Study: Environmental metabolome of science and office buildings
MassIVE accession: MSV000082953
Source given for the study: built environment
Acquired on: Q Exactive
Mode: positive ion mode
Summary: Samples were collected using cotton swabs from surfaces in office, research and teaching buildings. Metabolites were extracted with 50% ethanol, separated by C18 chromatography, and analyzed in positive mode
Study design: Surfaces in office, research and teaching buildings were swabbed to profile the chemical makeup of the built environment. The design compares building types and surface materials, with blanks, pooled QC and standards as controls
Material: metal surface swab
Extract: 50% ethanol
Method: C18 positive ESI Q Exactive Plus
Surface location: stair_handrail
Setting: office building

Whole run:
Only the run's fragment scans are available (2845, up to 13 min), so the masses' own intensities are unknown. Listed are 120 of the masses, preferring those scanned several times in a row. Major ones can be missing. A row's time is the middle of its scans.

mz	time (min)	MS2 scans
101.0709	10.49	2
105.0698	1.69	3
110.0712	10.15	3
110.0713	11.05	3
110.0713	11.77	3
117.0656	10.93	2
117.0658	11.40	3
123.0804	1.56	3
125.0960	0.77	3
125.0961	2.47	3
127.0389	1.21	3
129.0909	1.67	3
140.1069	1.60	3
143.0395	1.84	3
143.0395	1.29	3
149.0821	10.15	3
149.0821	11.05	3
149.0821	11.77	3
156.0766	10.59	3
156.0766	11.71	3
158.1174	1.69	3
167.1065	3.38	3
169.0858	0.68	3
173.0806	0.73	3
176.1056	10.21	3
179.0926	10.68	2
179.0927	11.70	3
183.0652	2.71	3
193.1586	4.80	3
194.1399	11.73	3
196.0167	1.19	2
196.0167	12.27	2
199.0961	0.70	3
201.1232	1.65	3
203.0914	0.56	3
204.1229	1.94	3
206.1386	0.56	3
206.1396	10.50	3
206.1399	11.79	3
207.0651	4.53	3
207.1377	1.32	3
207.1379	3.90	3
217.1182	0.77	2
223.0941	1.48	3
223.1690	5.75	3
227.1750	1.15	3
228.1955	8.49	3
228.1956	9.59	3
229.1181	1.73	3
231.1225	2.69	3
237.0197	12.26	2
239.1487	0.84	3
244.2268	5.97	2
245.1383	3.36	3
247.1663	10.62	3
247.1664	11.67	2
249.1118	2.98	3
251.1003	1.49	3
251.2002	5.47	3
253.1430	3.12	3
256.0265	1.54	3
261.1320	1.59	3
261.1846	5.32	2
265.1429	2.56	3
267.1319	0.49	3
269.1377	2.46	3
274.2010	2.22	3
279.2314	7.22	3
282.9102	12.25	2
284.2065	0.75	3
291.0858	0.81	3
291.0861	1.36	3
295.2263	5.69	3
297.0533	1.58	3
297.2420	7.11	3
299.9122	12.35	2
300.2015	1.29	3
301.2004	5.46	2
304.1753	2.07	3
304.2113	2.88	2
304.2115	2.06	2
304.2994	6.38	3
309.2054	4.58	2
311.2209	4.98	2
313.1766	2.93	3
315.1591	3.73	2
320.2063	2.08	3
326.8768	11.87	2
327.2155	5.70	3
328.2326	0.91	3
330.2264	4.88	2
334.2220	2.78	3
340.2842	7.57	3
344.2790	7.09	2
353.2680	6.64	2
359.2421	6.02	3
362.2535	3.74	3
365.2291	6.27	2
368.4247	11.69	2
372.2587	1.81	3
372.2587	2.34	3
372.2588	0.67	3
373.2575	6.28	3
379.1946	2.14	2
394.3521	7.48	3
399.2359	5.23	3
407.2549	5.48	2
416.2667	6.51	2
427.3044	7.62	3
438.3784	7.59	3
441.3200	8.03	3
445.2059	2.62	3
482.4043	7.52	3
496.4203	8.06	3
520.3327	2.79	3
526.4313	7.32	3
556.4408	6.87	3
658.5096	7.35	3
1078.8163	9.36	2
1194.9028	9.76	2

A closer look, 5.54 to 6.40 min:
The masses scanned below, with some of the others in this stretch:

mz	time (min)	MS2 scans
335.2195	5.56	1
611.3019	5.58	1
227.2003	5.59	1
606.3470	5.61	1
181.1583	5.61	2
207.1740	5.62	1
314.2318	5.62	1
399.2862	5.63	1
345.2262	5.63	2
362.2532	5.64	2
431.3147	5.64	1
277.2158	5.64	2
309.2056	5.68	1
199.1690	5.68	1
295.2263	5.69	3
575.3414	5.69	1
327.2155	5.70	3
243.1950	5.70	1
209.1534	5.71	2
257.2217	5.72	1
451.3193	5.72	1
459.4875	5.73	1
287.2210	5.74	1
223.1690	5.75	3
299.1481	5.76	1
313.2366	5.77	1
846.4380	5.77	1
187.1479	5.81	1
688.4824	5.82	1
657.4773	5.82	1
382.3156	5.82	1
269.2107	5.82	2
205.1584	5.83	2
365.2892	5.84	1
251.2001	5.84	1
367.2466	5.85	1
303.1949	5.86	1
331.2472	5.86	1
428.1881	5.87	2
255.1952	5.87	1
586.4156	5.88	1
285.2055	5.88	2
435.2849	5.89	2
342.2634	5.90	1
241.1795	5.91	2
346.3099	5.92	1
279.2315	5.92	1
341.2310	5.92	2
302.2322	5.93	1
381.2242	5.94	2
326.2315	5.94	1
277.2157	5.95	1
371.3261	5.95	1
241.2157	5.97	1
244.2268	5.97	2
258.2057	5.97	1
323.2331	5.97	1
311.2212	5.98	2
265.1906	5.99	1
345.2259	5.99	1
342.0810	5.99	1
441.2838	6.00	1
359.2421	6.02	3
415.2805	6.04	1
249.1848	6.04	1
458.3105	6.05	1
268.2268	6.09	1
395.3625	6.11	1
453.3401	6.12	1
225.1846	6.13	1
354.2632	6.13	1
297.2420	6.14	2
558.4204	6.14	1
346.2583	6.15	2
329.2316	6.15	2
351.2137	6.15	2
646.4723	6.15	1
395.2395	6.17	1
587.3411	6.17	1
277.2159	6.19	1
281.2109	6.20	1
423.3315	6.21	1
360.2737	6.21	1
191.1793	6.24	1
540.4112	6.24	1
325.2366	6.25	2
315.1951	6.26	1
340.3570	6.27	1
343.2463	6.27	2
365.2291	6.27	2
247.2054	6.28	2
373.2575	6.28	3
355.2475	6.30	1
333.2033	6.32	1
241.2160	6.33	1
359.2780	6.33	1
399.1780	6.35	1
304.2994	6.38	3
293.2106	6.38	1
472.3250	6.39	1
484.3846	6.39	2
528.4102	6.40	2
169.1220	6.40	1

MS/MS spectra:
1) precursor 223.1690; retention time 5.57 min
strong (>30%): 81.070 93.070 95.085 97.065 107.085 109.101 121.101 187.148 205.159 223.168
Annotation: The ion is C14H23O2+.
Fragment ions:
  81.070 C6H9+ (C8H14O2 lost)
  93.070 C7H9+ (C7H14O2 lost)
  95.085 C7H11+ (C7H12O2 lost)
  97.065 C6H9O+ (C8H14O lost)
  107.085 C8H11+ (C6H12O2 lost)
  109.101 C8H13+ (C6H10O2 lost)
  121.101 C9H13+ (C5H10O2 lost)
  187.148 C14H19+ (2 H2O lost)
  205.159 C14H21O+ (H2O lost)
  223.168 C14H23O2+ precursor

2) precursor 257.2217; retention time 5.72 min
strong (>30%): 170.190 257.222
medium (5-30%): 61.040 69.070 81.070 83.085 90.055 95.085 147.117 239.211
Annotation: Level 4: C14H29N2O2+.
Fragment ions:
  69.070 C5H9+ (C9H20N2O2 lost)
  81.070 C6H9+ (C8H20N2O2 lost)
  83.085 C6H11+ (C8H18N2O2 lost)
  90.055 C3H8NO2+ (C11H21N lost)
  95.085 C7H11+ (C7H18N2O2 lost)
  147.117 C11H15+
  170.190 C11H24N+ (C3H5NO2 lost)
  239.211 C14H27N2O+ (H2O lost)
  257.222 C14H29N2O2+ precursor

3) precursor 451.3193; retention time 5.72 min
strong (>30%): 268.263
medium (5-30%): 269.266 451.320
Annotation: Likely formula C22H46N2O5S ([M+H]+, ion C22H47N2O5S+).
Ranked candidates for C22H46N2O5S [M+H]+:
  CCCCCCCCCCCCCC(=O)NCCC[N+](C)(C)CC(O)CS(=O)(=O)[O-], p=0.49
  something else, p=0.51
Fragment ions:
  268.263 C17H34NO+ (C5H13NO4S lost)
  451.320 C22H47N2O5S+ precursor

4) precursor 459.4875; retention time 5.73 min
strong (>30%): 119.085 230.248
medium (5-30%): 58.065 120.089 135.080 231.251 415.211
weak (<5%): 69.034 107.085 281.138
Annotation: Tentative composition C28H63N2O2+.

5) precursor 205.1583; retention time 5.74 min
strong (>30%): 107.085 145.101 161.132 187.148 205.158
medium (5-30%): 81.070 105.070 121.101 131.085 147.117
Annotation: The ion is C14H21O+.
Fragment ions:
  81.070 C6H9+ (C8H12O lost)
  105.070 C8H9+ (C6H12O lost)
  107.085 C8H11+ (C6H10O lost)
  121.101 C9H13+ (C5H8O lost)
  131.085 C10H11+ (C4H10O lost)
  145.101 C11H13+ (C3H8O lost)
  147.117 C11H15+ (C3H6O lost)
  161.132 C12H17+ (C2H4O lost)
  187.148 C14H19+ (H2O lost)
  205.158 C14H21O+ precursor

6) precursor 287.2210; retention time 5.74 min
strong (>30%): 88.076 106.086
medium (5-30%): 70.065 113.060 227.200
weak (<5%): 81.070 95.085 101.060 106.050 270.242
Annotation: Tentative composition C16H31O4+. Much of the strong signal is not assigned to this ion.

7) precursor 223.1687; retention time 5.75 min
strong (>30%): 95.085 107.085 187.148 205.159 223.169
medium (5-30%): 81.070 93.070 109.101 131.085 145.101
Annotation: Likely formula C14H22O2 ([M+H]+, ion C14H23O2+).
Fragment ions:
  81.070 C6H9+ (C8H14O2 lost)
  93.070 C7H9+ (C7H14O2 lost)
  95.085 C7H11+ (C7H12O2 lost)
  107.085 C8H11+ (C6H12O2 lost)
  109.101 C8H13+ (C6H10O2 lost)
  145.101 C11H13+
  187.148 C14H19+ (2 H2O lost)
  205.159 C14H21O+ (H2O lost)
  223.169 C14H23O2+ precursor

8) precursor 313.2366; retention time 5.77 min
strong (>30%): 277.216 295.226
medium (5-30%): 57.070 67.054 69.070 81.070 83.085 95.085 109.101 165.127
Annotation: Level 3: related to FA 16:1, with +C2H2O2 (+58.0055 Da). Likely C18H32O4, observed as [M+H]+. The formula is firmer than the structure.
Fragment ions:
  57.070 C4H9+
  67.054 C5H7+
  69.070 C5H9+
  81.070 C6H9+
  83.085 C6H11+
  95.085 C7H11+
  109.101 C8H13+
  277.216 C18H29O2+ (2 H2O lost)
  295.226 C18H31O3+ (H2O lost)

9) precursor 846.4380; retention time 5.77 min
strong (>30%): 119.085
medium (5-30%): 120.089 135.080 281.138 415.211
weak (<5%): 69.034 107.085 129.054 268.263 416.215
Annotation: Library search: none. Formula: undetermined. By mass alone: 135.080 C9H11O+, 119.085 C9H11+.

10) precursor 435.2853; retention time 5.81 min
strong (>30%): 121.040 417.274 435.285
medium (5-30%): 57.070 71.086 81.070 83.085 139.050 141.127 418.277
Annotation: The ion is best explained as C24H39N2O5+.
Fragment ions:
  57.070 C4H9+
  71.086 C5H11+
  81.070 C6H9+
  83.085 C6H11+
  121.040 C6H5N2O+
  139.050 C6H7N2O2+
  141.127 C9H17O+
  417.274 C24H37N2O4+ (H2O lost)
  435.285 C24H39N2O5+ precursor

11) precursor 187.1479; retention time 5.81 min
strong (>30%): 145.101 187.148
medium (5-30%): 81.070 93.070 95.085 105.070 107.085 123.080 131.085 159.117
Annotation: Comes out with scan 7, and the two masses fit one molecule, C14H22O2, as [M+H]+ there and [M+H-2H2O]+ here. The ion is then C14H19+.
Fragment ions:
  81.070 C6H9+ (C8H10 lost)
  93.070 C7H9+ (C7H10 lost)
  95.085 C7H11+ (C7H8 lost)
  105.070 C8H9+ (C6H10 lost)
  107.085 C8H11+ (C6H8 lost)
  131.085 C10H11+ (C4H8 lost)
  145.101 C11H13+ (C3H6 lost)
  159.117 C12H15+ (C2H4 lost)
  187.148 C14H19+ precursor

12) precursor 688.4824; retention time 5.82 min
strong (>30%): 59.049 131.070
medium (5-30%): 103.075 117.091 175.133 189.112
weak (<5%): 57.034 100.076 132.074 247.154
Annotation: Likely formula C33H66O13 ([M+NH4]+, ion C33H70NO13+). Likely class: Organooxygen compounds.
Ranked candidates for C33H66O13 [M+NH4]+:
  CC(O)COC(C)COC(C)COC(C)COC(C)COC(C)COC(C)COC(C)COC(C)COC(C)COC(C)C(=O)O (in silico), p=0.10
  CC(O)COC(C)COC(C)COC(C)COC(C)COC(C)COC(C)COC(C)COC(C)COC(C)COCCC(=O)O, p=0.08
  something else, p=0.82
Fragment ions:
  59.049 C3H7O+
  103.075 C5H11O2+
  117.091 C6H13O2+
  131.070 C6H11O3+
  175.133 C9H19O3+
  189.112 C9H17O4+

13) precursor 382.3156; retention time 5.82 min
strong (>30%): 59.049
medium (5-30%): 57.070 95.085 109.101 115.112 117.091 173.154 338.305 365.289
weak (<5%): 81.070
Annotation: Likely formula C19H40O6 ([M+NH4]+, ion C19H44NO6+). Likely class: Organooxygen compounds.
Ranked candidates for C19H40O6 [M+NH4]+:
  5,8,11,14-tetramethyl-4,7,10,13,16-pentaoxaicosan-2-ol, CCCCOCC(C)OCC(C)OCC(C)OCC(C)OCC(C)O, p=0.21
  CCCCOC(C)COC(C)COC(C)COC(C)COC(C)CO, p=0.10
  CC(C)COC(C)COC(C)COC(C)COC(C)COC(C)CO, p=0.06
  something else, p=0.63
Fragment ions:
  57.070 C4H9+
  59.049 C3H7O+
  81.070 C6H9+
  95.085 C7H11+
  109.101 C8H13+
  115.112 C7H15O+
  117.091 C6H13O2+
  173.154 C10H21O2+
  365.289 C19H41O6+ (NH3 lost)

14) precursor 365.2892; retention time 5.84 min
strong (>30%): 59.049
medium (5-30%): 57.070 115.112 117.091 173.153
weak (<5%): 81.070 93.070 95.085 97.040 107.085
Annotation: Comes out with scan 13, and the two masses fit one molecule, C19H40O6, as [M+NH4]+ there and [M+H]+ here. The ion is then C19H41O6+.
Ranked candidates for C19H40O6 [M+H]+:
  5,8,11,14-tetramethyl-4,7,10,13,16-pentaoxaicosan-2-ol, CCCCOCC(C)OCC(C)OCC(C)OCC(C)OCC(C)O, p=0.07
  CCCCOC(C)COC(C)COC(C)COC(C)COC(C)CO, p=0.06
  something else, p=0.87
Fragment ions:
  57.070 C4H9+
  59.049 C3H7O+
  81.070 C6H9+
  95.085 C7H11+
  115.112 C7H15O+
  117.091 C6H13O2+
  173.153 C10H21O2+ (C9H20O4 lost)

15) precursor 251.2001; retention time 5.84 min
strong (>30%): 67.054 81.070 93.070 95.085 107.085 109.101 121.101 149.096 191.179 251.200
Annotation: The ion is C16H27O2+. Likely class: Fatty Acyls.
Fragment ions:
  67.054 C5H7+ (C11H20O2 lost)
  81.070 C6H9+ (C10H18O2 lost)
  93.070 C7H9+ (C9H18O2 lost)
  95.085 C7H11+ (C9H16O2 lost)
  107.085 C8H11+ (C8H16O2 lost)
  109.101 C8H13+ (C8H14O2 lost)
  121.101 C9H13+ (C7H14O2 lost)
  149.096 C10H13O+ (C6H14O lost)
  191.179 C14H23+ (C2H4O2 lost)
  251.200 C16H27O2+ precursor

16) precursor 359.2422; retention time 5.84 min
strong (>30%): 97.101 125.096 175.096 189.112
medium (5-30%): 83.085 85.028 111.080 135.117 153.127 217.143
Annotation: Likely formula C19H34O6 ([M+H]+, ion C19H35O6+).
Fragment ions:
  83.085 C6H11+
  85.028 C4H5O2+
  97.101 C7H13+
  111.080 C7H11O+
  125.096 C8H13O+
  135.117 C10H15+
  153.127 C10H17O+
  175.096 C8H15O4+ (C11H20O2 lost)
  189.112 C9H17O4+ (C10H18O2 lost)
  217.143 C11H21O4+ (C8H14O2 lost)

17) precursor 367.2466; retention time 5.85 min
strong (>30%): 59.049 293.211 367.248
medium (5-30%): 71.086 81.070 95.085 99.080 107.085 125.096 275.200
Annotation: The ion is C21H35O5+.
Fragment ions:
  59.049 C3H7O+
  71.086 C5H11+
  81.070 C6H9+
  95.085 C7H11+
  99.080 C6H11O+
  107.085 C8H11+
  125.096 C8H13O+
  275.200 C18H27O2+ (C3H8O3 lost)
  293.211 C18H29O3+ (C3H6O2 lost)
  367.248 C21H35O5+ precursor

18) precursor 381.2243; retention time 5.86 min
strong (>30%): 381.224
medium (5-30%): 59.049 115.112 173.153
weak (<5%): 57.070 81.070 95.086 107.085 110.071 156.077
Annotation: Elutes with scan 16, and the two masses fit one molecule, C19H34O6, as [M+H]+ there and [M+Na]+ here. The ion is then C19H34NaO6+.
Fragment ions:
  57.070 C4H9+
  59.049 C3H7O+
  81.070 C6H9+
  95.086 C7H11+
  107.085 C8H11+
  115.112 C7H15O+
  173.153 C10H21O2+
  381.224 C19H34NaO6+ precursor

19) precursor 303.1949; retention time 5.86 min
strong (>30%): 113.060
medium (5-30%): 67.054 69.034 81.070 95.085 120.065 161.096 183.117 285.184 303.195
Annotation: The ion is C19H27O3+.
Fragment ions:
  67.054 C5H7+
  69.034 C4H5O+
  81.070 C6H9+
  95.085 C7H11+
  113.060 C6H9O2+ (C13H18O lost)
  161.096 C11H13O+ (C8H14O2 lost)
  183.117 C14H15+ (C5H12O3 lost)
  285.184 C19H25O2+ (H2O lost)
  303.195 C19H27O3+ precursor

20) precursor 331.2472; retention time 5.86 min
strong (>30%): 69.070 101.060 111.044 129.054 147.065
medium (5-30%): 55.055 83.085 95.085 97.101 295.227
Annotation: Likely formula C18H34O5 ([M+H]+, ion C18H35O5+).
Fragment ions:
  55.055 C4H7+
  69.070 C5H9+
  83.085 C6H11+
  95.085 C7H11+
  97.101 C7H13+
  101.060 C5H9O2+
  111.044 C6H7O2+
  129.054 C6H9O3+
  147.065 C6H11O4+ (C12H24O lost)
  295.227 C18H31O3+ (2 H2O lost)

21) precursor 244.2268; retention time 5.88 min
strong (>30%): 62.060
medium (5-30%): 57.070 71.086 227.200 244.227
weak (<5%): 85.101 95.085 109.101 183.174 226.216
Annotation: [M+H]+, C14H29NO2, CCCCCCCCCCCC(=O)NCCO, N-lauroylethanolamine [level 2] Shorthand NAE 12:0. The spectrum does not place double bonds or branches.
Fragment ions:
  57.070 C4H9+ (C10H21NO2 lost)
  62.060 C2H8NO+ (C12H22O lost)
  71.086 C5H11+ (C9H19NO2 lost)
  95.085 C7H11+
  109.101 C8H13+
  183.174 C12H23O+ (C2H7NO lost)
  226.216 C14H28NO+ (H2O lost)
  227.200 C14H27O2+ (NH3 lost)
  244.227 C14H30NO2+ precursor

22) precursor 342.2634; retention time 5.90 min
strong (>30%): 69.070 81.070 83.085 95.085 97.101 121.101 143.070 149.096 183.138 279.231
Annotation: The ion is C19H36NO4+.
Fragment ions:
  69.070 C5H9+
  81.070 C6H9+
  83.085 C6H11+
  95.085 C7H11+
  97.101 C7H13+
  121.101 C9H13+
  143.070 C7H11O3+ (C12H25NO lost)
  149.096 C10H13O+
  183.138 C11H19O2+ (C8H17NO2 lost)
  279.231 C18H31O2+ (CH5NO2 lost)

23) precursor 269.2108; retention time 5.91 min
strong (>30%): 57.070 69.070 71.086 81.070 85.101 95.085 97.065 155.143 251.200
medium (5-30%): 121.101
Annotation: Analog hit: 8-hydroxy-8-(3-octyloxiran-2-yl)octanoic acid | CCCCCCCCC1OC1C(O)CCCCCCC(=O)O | [M+H-H2O]+ | delta -28.0313 | -C2H4. That gives C16H29O3+. The link is tentative.
Fragment ions:
  57.070 C4H9+
  69.070 C5H9+
  71.086 C5H11+ (C11H18O3 lost)
  81.070 C6H9+ (C10H20O3 lost)
  85.101 C6H13+ (C10H16O3 lost)
  95.085 C7H11+ (C9H18O3 lost)
  97.065 C6H9O+ (C10H20O2 lost)
  121.101 C9H13+ (C7H16O3 lost)
  155.143 C10H19O+ (C6H10O2 lost)
  251.200 C16H27O2+ (H2O lost)

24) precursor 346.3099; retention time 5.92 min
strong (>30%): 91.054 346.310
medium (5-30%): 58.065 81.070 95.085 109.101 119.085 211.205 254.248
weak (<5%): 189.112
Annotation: Tentative composition C23H40NO+.
Fragment ions:
  58.065 C3H8N+
  81.070 C6H9+
  91.054 C7H7+
  95.085 C7H11+
  109.101 C8H13+
  119.085 C9H11+
  211.205 C14H27O+ (C9H13N lost)
  254.248 C16H32NO+ (C7H8 lost)
  346.310 C23H40NO+ precursor

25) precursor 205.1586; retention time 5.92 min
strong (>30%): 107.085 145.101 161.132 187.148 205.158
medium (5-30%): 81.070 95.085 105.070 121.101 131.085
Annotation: Elutes with scan 7, and together they fit one molecule, C14H22O2, as [M+H]+ there and [M+H-H2O]+ here. So this ion is probably C14H21O+.
Fragment ions:
  81.070 C6H9+ (C8H12O lost)
  95.085 C7H11+ (C7H10O lost)
  105.070 C8H9+ (C6H12O lost)
  107.085 C8H11+ (C6H10O lost)
  121.101 C9H13+ (C5H8O lost)
  131.085 C10H11+ (C4H10O lost)
  145.101 C11H13+ (C3H8O lost)
  161.132 C12H17+ (C2H4O lost)
  187.148 C14H19+ (H2O lost)
  205.158 C14H21O+ precursor

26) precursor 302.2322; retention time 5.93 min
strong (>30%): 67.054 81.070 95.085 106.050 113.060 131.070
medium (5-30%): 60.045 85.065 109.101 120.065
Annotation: The ion is C16H32NO4+.
Fragment ions:
  67.054 C5H7+
  81.070 C6H9+
  85.065 C5H9O+
  95.085 C7H11+
  109.101 C8H13+ (C8H19NO4 lost)
  113.060 C6H9O2+ (C10H23NO2 lost)
  131.070 C6H11O3+ (C10H21NO lost)

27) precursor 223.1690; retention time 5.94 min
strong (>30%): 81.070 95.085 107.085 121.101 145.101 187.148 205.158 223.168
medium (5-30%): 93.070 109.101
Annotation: The ion is C14H23O2+.
Fragment ions:
  81.070 C6H9+ (C8H14O2 lost)
  93.070 C7H9+ (C7H14O2 lost)
  95.085 C7H11+ (C7H12O2 lost)
  107.085 C8H11+ (C6H12O2 lost)
  109.101 C8H13+ (C6H10O2 lost)
  121.101 C9H13+ (C5H10O2 lost)
  145.101 C11H13+
  187.148 C14H19+ (2 H2O lost)
  205.158 C14H21O+ (H2O lost)
  223.168 C14H23O2+ precursor

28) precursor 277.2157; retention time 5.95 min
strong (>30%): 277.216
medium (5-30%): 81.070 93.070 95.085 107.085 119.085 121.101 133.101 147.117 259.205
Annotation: The ion is C18H29O2+. Likely class: Fatty Acyls.
Fragment ions:
  81.070 C6H9+ (C12H20O2 lost)
  93.070 C7H9+ (C11H20O2 lost)
  95.085 C7H11+ (C11H18O2 lost)
  107.085 C8H11+ (C10H18O2 lost)
  119.085 C9H11+ (C9H18O2 lost)
  121.101 C9H13+ (C9H16O2 lost)
  133.101 C10H13+ (C8H16O2 lost)
  147.117 C11H15+ (C7H14O2 lost)
  259.205 C18H27O+ (H2O lost)
  277.216 C18H29O2+ precursor

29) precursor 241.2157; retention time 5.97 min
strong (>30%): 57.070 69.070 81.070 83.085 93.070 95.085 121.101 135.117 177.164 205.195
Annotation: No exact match. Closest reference: FA 18:1 ([M+H]+ 283.2632), shifted by -42.0470 (-C3H6). So [M+H]+ of C15H28O2. Likely change: C3H6 fewer (shorter chain). Treat the relationship as a lead only.
Fragment ions:
  57.070 C4H9+ (C11H20O2 lost)
  69.070 C5H9+ (C10H20O2 lost)
  81.070 C6H9+ (C9H20O2 lost)
  83.085 C6H11+ (C9H18O2 lost)
  93.070 C7H9+
  95.085 C7H11+ (C8H18O2 lost)
  121.101 C9H13+
  177.164 C13H21+
  205.195 C15H25+ (2 H2O lost)

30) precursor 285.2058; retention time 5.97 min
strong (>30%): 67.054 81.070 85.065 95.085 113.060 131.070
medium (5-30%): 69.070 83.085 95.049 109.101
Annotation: The ion is C16H29O4+.
Fragment ions:
  67.054 C5H7+
  69.070 C5H9+
  81.070 C6H9+
  83.085 C6H11+
  85.065 C5H9O+
  95.049 C6H7O+ (C10H22O3 lost)
  95.085 C7H11+ (C9H18O4 lost)
  109.101 C8H13+ (C8H16O4 lost)
  113.060 C6H9O2+ (C10H20O2 lost)
  131.070 C6H11O3+ (C10H18O lost)

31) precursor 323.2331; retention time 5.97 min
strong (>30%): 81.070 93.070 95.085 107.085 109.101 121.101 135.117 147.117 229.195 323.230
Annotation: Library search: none. Formula candidates: C18H31N2O3+ 0.44. By mass alone: 147.117 C11H15+, 135.117 C10H15+, 121.101 C9H13+, 109.101 C8H13+, 107.085 C8H11+, 95.085 C7H11+, 93.070 C7H9+, 81.070 C6H9+.

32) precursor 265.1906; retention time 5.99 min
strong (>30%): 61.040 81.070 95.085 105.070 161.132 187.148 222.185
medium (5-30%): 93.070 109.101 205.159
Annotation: Tentative composition C15H25N2O2+. This spectrum alone may not be enough to confirm it.
Fragment ions:
  81.070 C6H9+ (C9H16N2O2 lost)
  93.070 C7H9+ (C8H16N2O2 lost)
  95.085 C7H11+ (C8H14N2O2 lost)
  105.070 C8H9+ (C7H16N2O2 lost)
  109.101 C8H13+ (C7H12N2O2 lost)
  161.132 C12H17+ (C3H8N2O2 lost)
  187.148 C14H19+ (CH6N2O2 lost)
  205.159 C14H21O+ (CH4N2O lost)
  222.185 C14H24NO+ (HNCO lost)

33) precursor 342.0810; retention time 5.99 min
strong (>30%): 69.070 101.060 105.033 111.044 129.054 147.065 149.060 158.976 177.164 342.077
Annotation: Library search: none. Formula candidates: C14H16NO9+ 0.34. By mass alone: 147.065 C6H11O4+, 129.054 C6H9O3+, 111.044 C6H7O2+, 101.060 C5H9O2+, 69.070 C5H9+.

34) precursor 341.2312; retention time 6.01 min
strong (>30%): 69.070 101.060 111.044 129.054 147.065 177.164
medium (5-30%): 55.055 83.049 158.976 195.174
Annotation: Tentative composition C19H33O5+. Another ion of the same compound would help confirm this.
Fragment ions:
  55.055 C4H7+
  69.070 C5H9+
  83.049 C5H7O+
  101.060 C5H9O2+
  111.044 C6H7O2+
  129.054 C6H9O3+
  147.065 C6H11O4+ (C13H22O lost)
  177.164 C13H21+ (C6H12O5 lost)
  195.174 C13H23O+ (C6H10O4 lost)

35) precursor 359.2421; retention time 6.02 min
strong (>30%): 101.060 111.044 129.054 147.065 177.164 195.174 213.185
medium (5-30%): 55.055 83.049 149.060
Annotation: Likely formula C19H34O6 ([M+H]+, ion C19H35O6+).
Fragment ions:
  55.055 C4H7+
  83.049 C5H7O+
  101.060 C5H9O2+
  111.044 C6H7O2+
  129.054 C6H9O3+
  147.065 C6H11O4+
  149.060 C9H9O2+
  177.164 C13H21+ (C6H14O6 lost)
  195.174 C13H23O+ (C6H12O5 lost)
  213.185 C13H25O2+ (C6H10O4 lost)

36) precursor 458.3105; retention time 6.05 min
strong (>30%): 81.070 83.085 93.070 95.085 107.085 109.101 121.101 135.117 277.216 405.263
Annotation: Tentative composition C24H44NO7+.
Fragment ions:
  81.070 C6H9+
  83.085 C6H11+
  93.070 C7H9+
  95.085 C7H11+
  107.085 C8H11+
  109.101 C8H13+
  121.101 C9H13+
  135.117 C10H15+
  277.216 C18H29O2+ (C6H15NO5 lost)
  405.263 C24H37O5+ (2 H2O + NH3 lost)

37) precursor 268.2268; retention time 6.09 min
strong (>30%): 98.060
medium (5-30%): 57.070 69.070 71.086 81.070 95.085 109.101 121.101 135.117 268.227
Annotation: The ion is C16H30NO2+.
Fragment ions:
  57.070 C4H9+
  69.070 C5H9+ (C11H21NO2 lost)
  71.086 C5H11+ (C11H19NO2 lost)
  81.070 C6H9+ (C10H21NO2 lost)
  95.085 C7H11+ (C9H19NO2 lost)
  98.060 C5H8NO+ (C11H22O lost)
  109.101 C8H13+ (C8H17NO2 lost)
  121.101 C9H13+ (C7H17NO2 lost)
  135.117 C10H15+ (C6H15NO2 lost)
  268.227 C16H30NO2+ precursor

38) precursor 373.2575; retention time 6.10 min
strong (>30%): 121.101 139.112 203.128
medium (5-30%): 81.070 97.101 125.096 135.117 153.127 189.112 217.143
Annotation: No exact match. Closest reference: FA 14:1 ([M+H]+ 227.2006), shifted by +146.0579 (+C6H10O4). That gives C20H36O6 ([M+H]+). The link is tentative.
Fragment ions:
  81.070 C6H9+
  97.101 C7H13+
  121.101 C9H13+
  125.096 C8H13O+
  135.117 C10H15+
  139.112 C9H15O+
  153.127 C10H17O+
  203.128 C10H19O4+ (C10H18O2 lost)
  217.143 C11H21O4+ (C9H16O2 lost)

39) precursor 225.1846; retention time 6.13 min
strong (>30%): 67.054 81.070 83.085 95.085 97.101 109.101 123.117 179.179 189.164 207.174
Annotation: The ion is C14H25O2+.
Fragment ions:
  67.054 C5H7+ (C9H18O2 lost)
  81.070 C6H9+ (C8H16O2 lost)
  83.085 C6H11+ (C8H14O2 lost)
  95.085 C7H11+ (C7H14O2 lost)
  97.101 C7H13+ (C7H12O2 lost)
  109.101 C8H13+ (C6H12O2 lost)
  123.117 C9H15+ (C5H10O2 lost)
  179.179 C13H23+ (CH2O2 lost)
  189.164 C14H21+ (2 H2O lost)
  207.174 C14H23O+ (H2O lost)

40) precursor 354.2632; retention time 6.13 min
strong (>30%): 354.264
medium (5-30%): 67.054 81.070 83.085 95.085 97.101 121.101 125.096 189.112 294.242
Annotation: The ion is C20H36NO4+.
Fragment ions:
  67.054 C5H7+
  81.070 C6H9+
  83.085 C6H11+
  95.085 C7H11+
  97.101 C7H13+
  121.101 C9H13+
  125.096 C8H13O+
  189.112 C9H17O4+ (C11H19N lost)
  294.242 C18H32NO2+ (C2H4O2 lost)
  354.264 C20H36NO4+ precursor

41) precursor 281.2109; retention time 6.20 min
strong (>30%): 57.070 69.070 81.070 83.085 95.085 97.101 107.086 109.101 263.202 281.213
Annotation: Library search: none. Formula: undetermined. By mass alone: 109.101 C8H13+, 107.086 C8H11+, 97.101 C7H13+, 95.085 C7H11+, 83.085 C6H11+, 81.070 C6H9+, 69.070 C5H9+, 57.070 C4H9+.

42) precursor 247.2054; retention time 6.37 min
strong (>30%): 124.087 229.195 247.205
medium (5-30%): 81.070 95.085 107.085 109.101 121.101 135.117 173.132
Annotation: The ion is C17H27O+.
Fragment ions:
  81.070 C6H9+ (C11H18O lost)
  95.085 C7H11+ (C10H16O lost)
  107.085 C8H11+ (C9H16O lost)
  109.101 C8H13+ (C9H14O lost)
  121.101 C9H13+ (C8H14O lost)
  135.117 C10H15+ (C7H12O lost)
  173.132 C13H17+ (C4H10O lost)
  229.195 C17H25+ (H2O lost)
  247.205 C17H27O+ precursor

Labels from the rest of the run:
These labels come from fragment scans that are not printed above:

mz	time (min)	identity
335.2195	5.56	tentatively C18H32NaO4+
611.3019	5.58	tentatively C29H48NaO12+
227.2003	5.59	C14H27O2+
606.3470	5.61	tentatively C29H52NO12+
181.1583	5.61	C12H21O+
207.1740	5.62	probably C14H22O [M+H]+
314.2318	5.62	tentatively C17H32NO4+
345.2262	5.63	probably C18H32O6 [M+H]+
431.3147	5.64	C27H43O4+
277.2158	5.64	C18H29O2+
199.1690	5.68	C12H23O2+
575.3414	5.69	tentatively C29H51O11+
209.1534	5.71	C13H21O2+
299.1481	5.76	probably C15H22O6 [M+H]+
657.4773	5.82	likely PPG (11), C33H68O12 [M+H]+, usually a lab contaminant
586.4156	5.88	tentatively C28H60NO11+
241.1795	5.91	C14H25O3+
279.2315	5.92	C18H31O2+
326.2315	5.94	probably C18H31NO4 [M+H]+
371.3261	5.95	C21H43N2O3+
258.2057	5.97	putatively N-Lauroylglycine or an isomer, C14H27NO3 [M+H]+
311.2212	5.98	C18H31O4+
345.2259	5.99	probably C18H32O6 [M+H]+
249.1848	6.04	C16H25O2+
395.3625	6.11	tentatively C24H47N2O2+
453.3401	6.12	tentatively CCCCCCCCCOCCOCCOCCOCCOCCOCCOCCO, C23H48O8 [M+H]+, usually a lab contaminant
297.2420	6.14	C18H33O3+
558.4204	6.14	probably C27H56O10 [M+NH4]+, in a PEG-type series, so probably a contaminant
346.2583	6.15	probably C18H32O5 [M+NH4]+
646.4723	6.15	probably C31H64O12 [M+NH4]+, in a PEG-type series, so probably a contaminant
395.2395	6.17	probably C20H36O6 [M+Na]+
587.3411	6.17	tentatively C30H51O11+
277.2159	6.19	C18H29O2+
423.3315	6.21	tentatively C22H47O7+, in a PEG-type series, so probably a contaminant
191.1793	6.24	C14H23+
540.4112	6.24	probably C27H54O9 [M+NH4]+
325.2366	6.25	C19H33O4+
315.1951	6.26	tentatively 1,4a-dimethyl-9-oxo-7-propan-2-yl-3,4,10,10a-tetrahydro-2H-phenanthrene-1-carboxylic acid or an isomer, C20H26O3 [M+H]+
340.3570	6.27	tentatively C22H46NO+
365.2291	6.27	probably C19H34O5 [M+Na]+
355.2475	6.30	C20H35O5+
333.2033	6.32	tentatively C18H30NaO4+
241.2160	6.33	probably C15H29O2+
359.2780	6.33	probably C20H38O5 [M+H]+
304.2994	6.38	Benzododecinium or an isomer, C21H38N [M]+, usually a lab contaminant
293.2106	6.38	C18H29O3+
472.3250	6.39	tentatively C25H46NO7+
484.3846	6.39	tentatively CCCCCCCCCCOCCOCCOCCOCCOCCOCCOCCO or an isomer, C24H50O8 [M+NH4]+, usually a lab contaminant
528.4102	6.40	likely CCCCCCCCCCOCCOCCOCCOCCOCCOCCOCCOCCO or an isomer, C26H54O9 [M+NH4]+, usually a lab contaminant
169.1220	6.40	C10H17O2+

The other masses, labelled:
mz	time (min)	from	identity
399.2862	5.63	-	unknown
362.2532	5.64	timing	probably [M+NH4]+ of the molecule that gives 345.2262 (C18H32O6)
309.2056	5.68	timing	probably [M+H-2H2O]+ of the molecule that gives 345.2262 (C18H32O6)
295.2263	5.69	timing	probably [M+H-H2O]+ of the molecule that gives 313.2366 (C18H32O4)
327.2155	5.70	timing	probably [M+H-H2O]+ of the molecule that gives 345.2262 (C18H32O6)
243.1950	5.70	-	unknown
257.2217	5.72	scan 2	C14H29N2O2+
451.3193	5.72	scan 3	probably C22H46N2O5S [M+H]+
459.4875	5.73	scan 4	tentatively C28H63N2O2+
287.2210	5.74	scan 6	tentatively C16H31O4+ (the spectrum may be mixed)
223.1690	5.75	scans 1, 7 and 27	probably C14H22O2 [M+H]+
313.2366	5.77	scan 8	probably C18H32O4 [M+H]+
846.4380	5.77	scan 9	unknown
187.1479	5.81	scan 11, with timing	probably [M+H-2H2O]+ of the molecule that gives 223.1690 (C14H22O2)
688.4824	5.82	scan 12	probably C33H66O13 [M+NH4]+
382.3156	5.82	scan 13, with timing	probably [M+NH4]+ of the molecule that gives 365.2892 (C19H40O6)
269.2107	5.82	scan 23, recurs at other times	C16H29O3+ (perhaps background, or a peak's tail)
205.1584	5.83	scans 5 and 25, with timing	probably [M+H-H2O]+ of the molecule that gives 223.1690 (C14H22O2)
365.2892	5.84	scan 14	probably C19H40O6 [M+H]+
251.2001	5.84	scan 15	C16H27O2+
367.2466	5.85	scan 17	C21H35O5+
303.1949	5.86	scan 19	C19H27O3+
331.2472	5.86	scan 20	probably C18H34O5 [M+H]+
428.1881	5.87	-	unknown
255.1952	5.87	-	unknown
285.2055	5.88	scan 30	C16H29O4+
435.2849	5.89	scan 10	C24H39N2O5+
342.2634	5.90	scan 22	C19H36NO4+
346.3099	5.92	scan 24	tentatively C23H40NO+
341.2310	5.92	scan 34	tentatively C19H33O5+
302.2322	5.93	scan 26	C16H32NO4+
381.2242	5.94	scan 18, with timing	probably [M+Na]+ of the molecule that gives 359.2421 (C19H34O6)
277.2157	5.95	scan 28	C18H29O2+
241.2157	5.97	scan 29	probably C15H28O2 [M+H]+
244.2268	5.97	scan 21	putatively N-lauroylethanolamine or an isomer, C14H29NO2 [M+H]+
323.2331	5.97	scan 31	unknown
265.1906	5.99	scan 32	tentatively C15H25N2O2+
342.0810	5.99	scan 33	unknown
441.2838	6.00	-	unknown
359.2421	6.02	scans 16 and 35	probably C19H34O6 [M+H]+
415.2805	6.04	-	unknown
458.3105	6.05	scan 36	tentatively C24H44NO7+
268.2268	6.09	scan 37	C16H30NO2+
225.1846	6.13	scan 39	C14H25O2+
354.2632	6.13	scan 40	C20H36NO4+
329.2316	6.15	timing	probably [M+H]+ of the molecule that gives 346.2583 (C18H32O5)
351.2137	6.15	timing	probably [M+Na]+ of the molecule that gives 346.2583 (C18H32O5)
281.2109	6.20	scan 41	unknown
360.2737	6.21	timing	probably [M+NH4]+ of the molecule that gives 365.2291 (C19H34O5)
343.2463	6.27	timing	probably [M+H]+ of the molecule that gives 365.2291 (C19H34O5)
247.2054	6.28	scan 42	C17H27O+
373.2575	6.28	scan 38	probably C20H36O6 [M+H]+
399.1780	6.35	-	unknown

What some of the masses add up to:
- At 5.63 min, 4 masses probably come from one molecule, C18H32O6: 345.2262 [M+H]+, 362.2532 [M+NH4]+, 327.2155 [M+H-H2O]+ and 309.2056 [M+H-2H2O]+.
- At 5.75 min, 3 masses probably come from one molecule, C14H22O2: 223.1690 [M+H]+, 205.1584 [M+H-H2O]+ and 187.1479 [M+H-2H2O]+.
- At 5.77 min, 2 masses probably come from one molecule, C18H32O4: 313.2366 [M+H]+ and 295.2263 [M+H-H2O]+.
- At 5.84 min, 2 masses probably come from one molecule, C19H40O6: 365.2892 [M+H]+ and 382.3156 [M+NH4]+.
- At 6.02 min, 2 masses probably come from one molecule, C19H34O6: 359.2421 [M+H]+ and 381.2242 [M+Na]+.
- At 6.15 min, 3 masses probably come from one molecule, C18H32O5: 346.2583 [M+NH4]+, 329.2316 [M+H]+ and 351.2137 [M+Na]+.
- At 6.27 min, 3 masses probably come from one molecule, C19H34O5: 365.2291 [M+Na]+, 343.2463 [M+H]+ and 360.2737 [M+NH4]+.